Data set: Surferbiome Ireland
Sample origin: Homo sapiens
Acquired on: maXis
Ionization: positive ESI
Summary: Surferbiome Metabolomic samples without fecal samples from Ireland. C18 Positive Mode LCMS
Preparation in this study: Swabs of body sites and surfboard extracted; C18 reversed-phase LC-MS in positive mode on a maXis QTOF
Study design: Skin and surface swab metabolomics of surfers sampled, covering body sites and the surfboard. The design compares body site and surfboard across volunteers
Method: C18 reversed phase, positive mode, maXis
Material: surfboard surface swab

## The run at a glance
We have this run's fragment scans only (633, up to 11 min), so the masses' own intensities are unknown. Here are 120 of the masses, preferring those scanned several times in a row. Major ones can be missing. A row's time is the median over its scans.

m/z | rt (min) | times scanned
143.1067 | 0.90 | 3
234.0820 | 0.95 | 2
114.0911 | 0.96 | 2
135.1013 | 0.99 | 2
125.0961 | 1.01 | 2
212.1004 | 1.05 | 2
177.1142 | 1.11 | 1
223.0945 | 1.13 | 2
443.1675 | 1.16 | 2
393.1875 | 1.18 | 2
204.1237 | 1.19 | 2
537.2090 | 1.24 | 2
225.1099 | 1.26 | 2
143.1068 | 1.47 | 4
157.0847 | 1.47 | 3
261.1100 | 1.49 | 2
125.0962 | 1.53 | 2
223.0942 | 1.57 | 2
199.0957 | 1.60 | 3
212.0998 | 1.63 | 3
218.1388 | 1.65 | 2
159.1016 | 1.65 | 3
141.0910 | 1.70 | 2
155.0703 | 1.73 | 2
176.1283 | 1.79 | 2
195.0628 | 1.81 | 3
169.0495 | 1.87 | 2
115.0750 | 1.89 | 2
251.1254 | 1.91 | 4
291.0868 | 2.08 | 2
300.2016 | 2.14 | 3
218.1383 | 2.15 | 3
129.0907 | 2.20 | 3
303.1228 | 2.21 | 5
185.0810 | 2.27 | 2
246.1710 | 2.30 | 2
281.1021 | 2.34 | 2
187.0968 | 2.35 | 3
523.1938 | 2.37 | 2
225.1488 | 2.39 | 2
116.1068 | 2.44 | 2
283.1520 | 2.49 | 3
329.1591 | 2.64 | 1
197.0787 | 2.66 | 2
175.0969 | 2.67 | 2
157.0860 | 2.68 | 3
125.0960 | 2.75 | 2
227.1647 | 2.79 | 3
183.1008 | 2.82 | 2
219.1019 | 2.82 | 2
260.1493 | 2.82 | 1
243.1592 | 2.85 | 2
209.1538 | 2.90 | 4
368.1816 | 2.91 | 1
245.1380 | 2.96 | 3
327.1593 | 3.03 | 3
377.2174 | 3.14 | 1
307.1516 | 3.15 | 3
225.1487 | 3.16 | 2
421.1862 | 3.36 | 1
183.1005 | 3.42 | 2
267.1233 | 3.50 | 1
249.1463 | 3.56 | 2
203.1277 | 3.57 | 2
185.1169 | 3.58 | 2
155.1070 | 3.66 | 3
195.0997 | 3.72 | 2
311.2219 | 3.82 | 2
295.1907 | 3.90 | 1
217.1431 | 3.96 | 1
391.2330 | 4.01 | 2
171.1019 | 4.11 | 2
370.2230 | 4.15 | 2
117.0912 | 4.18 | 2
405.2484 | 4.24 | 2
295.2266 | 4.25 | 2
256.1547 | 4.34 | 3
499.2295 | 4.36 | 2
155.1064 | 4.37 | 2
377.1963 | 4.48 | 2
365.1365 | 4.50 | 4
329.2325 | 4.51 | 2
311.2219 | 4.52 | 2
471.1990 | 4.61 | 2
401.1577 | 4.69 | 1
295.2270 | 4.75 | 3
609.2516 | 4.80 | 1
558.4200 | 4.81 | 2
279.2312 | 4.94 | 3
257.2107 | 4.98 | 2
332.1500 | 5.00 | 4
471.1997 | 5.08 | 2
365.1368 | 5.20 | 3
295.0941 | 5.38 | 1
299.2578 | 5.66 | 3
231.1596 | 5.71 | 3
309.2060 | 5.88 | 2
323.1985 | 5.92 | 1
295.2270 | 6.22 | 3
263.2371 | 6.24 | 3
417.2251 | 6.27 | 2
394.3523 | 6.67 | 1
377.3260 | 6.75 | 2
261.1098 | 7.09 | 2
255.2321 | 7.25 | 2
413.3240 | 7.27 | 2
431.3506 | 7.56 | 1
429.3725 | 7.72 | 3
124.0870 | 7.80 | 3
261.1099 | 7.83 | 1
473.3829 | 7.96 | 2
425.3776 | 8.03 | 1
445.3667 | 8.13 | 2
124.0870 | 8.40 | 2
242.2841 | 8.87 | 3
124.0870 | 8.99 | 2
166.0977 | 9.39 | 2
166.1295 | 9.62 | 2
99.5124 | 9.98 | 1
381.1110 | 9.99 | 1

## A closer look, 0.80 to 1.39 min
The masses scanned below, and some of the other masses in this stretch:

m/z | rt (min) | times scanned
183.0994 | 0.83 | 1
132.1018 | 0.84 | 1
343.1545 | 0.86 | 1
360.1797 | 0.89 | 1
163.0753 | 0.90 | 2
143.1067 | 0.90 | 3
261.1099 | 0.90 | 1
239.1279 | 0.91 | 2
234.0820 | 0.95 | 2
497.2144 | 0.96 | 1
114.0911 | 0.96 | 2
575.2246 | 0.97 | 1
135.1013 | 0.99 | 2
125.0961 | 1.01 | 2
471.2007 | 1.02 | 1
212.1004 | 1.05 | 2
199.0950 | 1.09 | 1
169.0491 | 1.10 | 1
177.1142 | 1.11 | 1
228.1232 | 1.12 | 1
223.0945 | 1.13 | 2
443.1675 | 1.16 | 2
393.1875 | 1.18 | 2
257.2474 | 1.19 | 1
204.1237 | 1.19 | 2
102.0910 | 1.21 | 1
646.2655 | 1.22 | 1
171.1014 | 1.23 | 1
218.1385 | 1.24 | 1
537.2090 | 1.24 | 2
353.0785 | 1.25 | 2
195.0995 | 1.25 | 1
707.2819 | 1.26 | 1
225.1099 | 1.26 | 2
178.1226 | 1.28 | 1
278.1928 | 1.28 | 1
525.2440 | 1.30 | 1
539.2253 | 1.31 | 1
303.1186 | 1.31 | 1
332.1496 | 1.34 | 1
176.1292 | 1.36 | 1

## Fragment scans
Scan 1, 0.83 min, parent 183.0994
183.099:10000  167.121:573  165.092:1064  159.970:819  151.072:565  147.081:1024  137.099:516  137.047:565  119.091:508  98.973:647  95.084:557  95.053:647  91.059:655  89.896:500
Tentative composition C6H11N6O+. A better scan would help confirm this.

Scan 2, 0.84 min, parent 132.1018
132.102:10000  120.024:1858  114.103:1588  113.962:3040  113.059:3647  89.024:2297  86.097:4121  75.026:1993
C6H14NO2+; most likely C6H13NO2 as [M+H]+. No structure assigned.

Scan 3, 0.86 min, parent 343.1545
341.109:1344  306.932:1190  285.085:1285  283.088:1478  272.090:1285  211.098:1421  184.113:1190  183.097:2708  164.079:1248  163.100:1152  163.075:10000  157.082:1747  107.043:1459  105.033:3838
[M+H]+ of C20H22O5; probably Di(propylene glycol) dibenzoate, CC(COCC(C)OC(=O)c1ccccc1)OC(=O)c1ccccc1 or a near isomer. Much of the strong signal is not assigned to this ion.

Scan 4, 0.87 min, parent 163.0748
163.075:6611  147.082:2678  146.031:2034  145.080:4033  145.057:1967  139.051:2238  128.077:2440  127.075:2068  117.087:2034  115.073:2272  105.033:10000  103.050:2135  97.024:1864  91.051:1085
Tentative composition C10H11O2+. A better scan would help confirm this. Much of the strong signal is not assigned to this ion.

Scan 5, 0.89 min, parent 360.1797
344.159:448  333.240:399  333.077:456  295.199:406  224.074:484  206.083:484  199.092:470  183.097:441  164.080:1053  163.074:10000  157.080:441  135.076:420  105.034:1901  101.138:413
The ion is C20H26NO5+. A better scan would help confirm this. Estimated probability 0.95.
Peak assignments: 105.034 = C7H5O+; 163.074 = C10H11O2+

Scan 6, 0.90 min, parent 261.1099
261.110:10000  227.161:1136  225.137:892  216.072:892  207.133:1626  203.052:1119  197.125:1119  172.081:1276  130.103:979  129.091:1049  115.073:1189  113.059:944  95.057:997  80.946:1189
Tentative composition C13H18NaO4+. Another ion of the same compound would help confirm this.

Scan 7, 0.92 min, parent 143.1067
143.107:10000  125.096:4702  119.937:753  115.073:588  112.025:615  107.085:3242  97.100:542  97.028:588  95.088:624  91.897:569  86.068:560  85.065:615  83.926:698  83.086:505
C8H15O2+; most likely C8H14O2 as [M+H]+. No structure assigned. Estimated probability 0.87. Likely class: Lactones.
Possible structures for C8H14O2 [M+H]+ (probability): CCCC1CCCC(=O)O1 0.19; 4,6-dimethyloxepan-2-one, CC1COC(=O)CC(C)C1 0.11; 4,5-dimethyloxepan-2-one, CC1CCOC(=O)CC1C 0.06; gamma-Octanolactone, CCCCC1CCC(=O)O1 0.04; none of these 0.60
Peak assignments: 83.086 = C6H11+; 85.065 = C5H9O+; 107.085 = C8H11+; 125.096 = C8H13O+; 143.107 = C8H15O2+ precursor

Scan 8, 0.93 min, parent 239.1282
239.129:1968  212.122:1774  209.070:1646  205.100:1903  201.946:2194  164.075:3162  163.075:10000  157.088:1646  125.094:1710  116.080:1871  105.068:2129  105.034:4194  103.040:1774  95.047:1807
C13H19O4+; most likely C13H18O4 as [M+H]+. No structure assigned. Much of the strong signal is not assigned to this ion.

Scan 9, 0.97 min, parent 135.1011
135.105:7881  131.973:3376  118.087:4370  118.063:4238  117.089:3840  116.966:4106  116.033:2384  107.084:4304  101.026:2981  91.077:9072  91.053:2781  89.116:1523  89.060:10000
Mass differences fit C2H6O to 89.060. Small ions: 89.060 C4H9O2+. Commonly read as 89.060 (polyethylene glycol unit), though other structures fit.

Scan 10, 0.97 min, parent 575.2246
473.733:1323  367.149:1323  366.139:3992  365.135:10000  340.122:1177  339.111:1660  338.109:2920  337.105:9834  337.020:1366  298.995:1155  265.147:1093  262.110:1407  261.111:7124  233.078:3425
C31H36NaO9+; most likely C31H36O9 as [M+Na]+. No structure assigned. A better scan would help confirm this. Estimated probability 0.72.
Peak assignments: 233.078 = C11H14NaO4+; 365.135 = C20H22NaO5+

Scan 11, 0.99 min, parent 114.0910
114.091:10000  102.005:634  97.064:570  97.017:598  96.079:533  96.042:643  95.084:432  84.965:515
Tentative composition C6H12NO+.

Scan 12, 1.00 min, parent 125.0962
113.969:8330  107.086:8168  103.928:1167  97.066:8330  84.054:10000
C8H13O+; most likely C8H12O as [M+H]+. No structure assigned.

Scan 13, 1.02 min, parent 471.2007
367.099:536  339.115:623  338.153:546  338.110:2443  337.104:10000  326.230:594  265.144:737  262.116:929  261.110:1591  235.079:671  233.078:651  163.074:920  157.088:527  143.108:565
Tentative composition C24H32NaO8+. Estimated probability 0.54.
Peak assignments: 143.108 = C8H15O2+; 233.078 = C11H14NaO4+; 235.079 = C7H16NaO7+; 261.110 = C13H18NaO4+; 265.144 = C15H21O4+; 337.104 = C18H18NaO5+

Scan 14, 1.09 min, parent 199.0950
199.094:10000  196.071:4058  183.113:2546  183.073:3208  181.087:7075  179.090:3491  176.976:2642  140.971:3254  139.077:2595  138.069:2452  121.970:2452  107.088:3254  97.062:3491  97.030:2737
The ion is C8H16NaO4+. Another ion of the same compound would help confirm this. Much of the strong signal is not assigned to this ion.

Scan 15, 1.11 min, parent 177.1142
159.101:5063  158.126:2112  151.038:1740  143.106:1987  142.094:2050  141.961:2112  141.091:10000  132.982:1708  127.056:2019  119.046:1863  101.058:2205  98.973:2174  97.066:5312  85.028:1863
Unassigned.

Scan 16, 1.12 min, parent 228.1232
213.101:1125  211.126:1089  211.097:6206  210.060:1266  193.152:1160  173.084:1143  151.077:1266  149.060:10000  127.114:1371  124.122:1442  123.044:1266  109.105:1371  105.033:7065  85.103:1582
C11H18NO4+; most likely C11H17NO4 as [M+H]+. No structure assigned. Estimated probability 0.79.
Peak assignments: 105.033 = C7H5O+; 123.044 = C7H7O2+; 149.060 = C9H9O2+; 173.084 = C11H11NO+•; 211.097 = C11H15O4+

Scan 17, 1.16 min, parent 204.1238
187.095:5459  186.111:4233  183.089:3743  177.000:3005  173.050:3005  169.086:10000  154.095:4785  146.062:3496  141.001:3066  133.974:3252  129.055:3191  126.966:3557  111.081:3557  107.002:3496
The ion is C9H18NO4+. Much of the strong signal is not assigned to this ion.

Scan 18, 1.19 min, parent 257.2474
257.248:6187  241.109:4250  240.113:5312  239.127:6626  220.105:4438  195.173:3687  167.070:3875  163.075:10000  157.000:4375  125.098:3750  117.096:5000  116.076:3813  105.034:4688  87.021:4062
Tentative composition C16H33O2+. A better scan would help confirm this. Much of the strong signal is not assigned to this ion.

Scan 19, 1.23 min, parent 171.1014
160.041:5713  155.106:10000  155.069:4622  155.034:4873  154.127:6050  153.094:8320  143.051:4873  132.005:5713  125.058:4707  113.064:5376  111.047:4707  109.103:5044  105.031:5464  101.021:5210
Tentative composition C9H15O3+. Much of the strong signal is not assigned to this ion.

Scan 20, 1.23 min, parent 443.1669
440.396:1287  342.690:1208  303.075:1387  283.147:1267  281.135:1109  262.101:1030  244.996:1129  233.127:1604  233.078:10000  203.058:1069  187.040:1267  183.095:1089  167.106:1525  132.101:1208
Tentative composition C22H28NaO8+. A better scan would help confirm this. Estimated probability 0.80.
Peak assignments: 167.106 = C10H15O2+; 187.040 = C11H7O3+; 233.078 = C11H14NaO4+; 281.135 = C13H22NaO5+

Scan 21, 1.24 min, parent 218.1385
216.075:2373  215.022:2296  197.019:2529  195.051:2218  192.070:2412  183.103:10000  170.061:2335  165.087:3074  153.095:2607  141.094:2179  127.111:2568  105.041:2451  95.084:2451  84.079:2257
The ion is C10H20NO4+. Much of the strong signal is not assigned to this ion.

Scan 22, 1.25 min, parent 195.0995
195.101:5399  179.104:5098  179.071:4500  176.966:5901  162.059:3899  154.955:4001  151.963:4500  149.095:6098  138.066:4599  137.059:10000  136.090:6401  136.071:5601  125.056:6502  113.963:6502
Tentative composition C9H16NaO3+. Another ion of the same compound would help confirm this.

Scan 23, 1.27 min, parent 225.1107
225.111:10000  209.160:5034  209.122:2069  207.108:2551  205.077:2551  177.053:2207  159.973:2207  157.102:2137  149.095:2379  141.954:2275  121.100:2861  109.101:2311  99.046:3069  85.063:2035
Tentative composition C10H18NaO4+. A better scan would help confirm this.

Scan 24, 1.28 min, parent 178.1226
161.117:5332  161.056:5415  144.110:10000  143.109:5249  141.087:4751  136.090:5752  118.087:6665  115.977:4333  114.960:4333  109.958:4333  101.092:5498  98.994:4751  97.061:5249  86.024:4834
Unknown.

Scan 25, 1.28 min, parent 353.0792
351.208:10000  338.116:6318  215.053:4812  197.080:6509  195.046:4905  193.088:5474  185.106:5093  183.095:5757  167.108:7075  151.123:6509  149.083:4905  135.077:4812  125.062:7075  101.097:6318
Small ions: 151.123 C9H15N2+, 101.097 C6H13O+.

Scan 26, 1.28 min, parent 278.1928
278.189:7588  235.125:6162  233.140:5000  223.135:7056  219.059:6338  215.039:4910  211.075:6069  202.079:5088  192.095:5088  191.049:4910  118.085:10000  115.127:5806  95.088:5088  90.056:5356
No annotation.

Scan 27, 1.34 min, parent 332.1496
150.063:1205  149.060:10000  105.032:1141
Tentative composition C18H22NO5+. Another ion of the same compound would help confirm this. Estimated probability 0.69.
Peak assignments: 149.060 = C9H9O2+

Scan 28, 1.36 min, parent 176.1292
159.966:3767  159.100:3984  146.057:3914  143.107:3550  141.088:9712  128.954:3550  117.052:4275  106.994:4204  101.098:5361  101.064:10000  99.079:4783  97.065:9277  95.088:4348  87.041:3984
Tentative composition C8H18NO3+. Much of the strong signal is not assigned to this ion.

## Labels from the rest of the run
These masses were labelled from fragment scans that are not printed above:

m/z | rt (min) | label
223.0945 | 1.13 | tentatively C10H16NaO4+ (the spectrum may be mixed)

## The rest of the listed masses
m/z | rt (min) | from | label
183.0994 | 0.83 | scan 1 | tentatively C6H11N6O+
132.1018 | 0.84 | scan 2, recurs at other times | probably C6H13NO2 [M+H]+ (perhaps background, or a peak's tail)
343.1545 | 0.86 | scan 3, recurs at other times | likely Di(propylene glycol) dibenzoate or an isomer, C20H22O5 [M+H]+ (the spectrum may be mixed), usually a lab contaminant (perhaps background, or a peak's tail)
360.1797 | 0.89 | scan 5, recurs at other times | probably C20H26NO5+ (perhaps background, or a peak's tail)
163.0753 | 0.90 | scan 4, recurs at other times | tentatively C10H11O2+ (the spectrum may be mixed) (perhaps background, or a peak's tail)
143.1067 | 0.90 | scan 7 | probably C8H14O2 [M+H]+
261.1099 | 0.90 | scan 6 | tentatively C13H18NaO4+
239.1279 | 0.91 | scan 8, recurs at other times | probably C13H18O4 [M+H]+ (the spectrum may be mixed) (perhaps background, or a peak's tail)
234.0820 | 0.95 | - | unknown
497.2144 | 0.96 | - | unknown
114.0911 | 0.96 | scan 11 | tentatively C6H12NO+
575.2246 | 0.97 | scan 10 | probably C31H36O9 [M+Na]+
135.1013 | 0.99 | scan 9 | unknown
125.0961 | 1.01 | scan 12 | probably C8H12O [M+H]+
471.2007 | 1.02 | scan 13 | tentatively C24H32NaO8+
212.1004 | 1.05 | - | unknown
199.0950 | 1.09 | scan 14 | probably C8H16NaO4+ (the spectrum may be mixed)
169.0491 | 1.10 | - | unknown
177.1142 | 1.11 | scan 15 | unknown
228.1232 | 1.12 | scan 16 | probably C11H17NO4 [M+H]+
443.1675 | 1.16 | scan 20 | tentatively C22H28NaO8+
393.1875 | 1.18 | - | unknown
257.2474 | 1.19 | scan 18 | tentatively C16H33O2+ (the spectrum may be mixed)
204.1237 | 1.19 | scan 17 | probably C9H18NO4+ (the spectrum may be mixed)
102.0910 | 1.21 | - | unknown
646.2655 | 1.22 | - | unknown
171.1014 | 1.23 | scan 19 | tentatively C9H15O3+ (the spectrum may be mixed)
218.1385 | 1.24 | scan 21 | probably C10H20NO4+ (the spectrum may be mixed)
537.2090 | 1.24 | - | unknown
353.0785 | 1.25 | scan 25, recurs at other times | unknown (perhaps background, or a peak's tail)
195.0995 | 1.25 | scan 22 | tentatively C9H16NaO3+
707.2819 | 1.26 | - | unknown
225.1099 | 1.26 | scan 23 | tentatively C10H18NaO4+
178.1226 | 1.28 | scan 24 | unknown
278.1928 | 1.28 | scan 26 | unknown
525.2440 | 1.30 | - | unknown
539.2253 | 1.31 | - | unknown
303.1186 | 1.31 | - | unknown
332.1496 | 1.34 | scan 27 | tentatively C18H22NO5+
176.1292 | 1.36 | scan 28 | tentatively C8H18NO3+ (the spectrum may be mixed)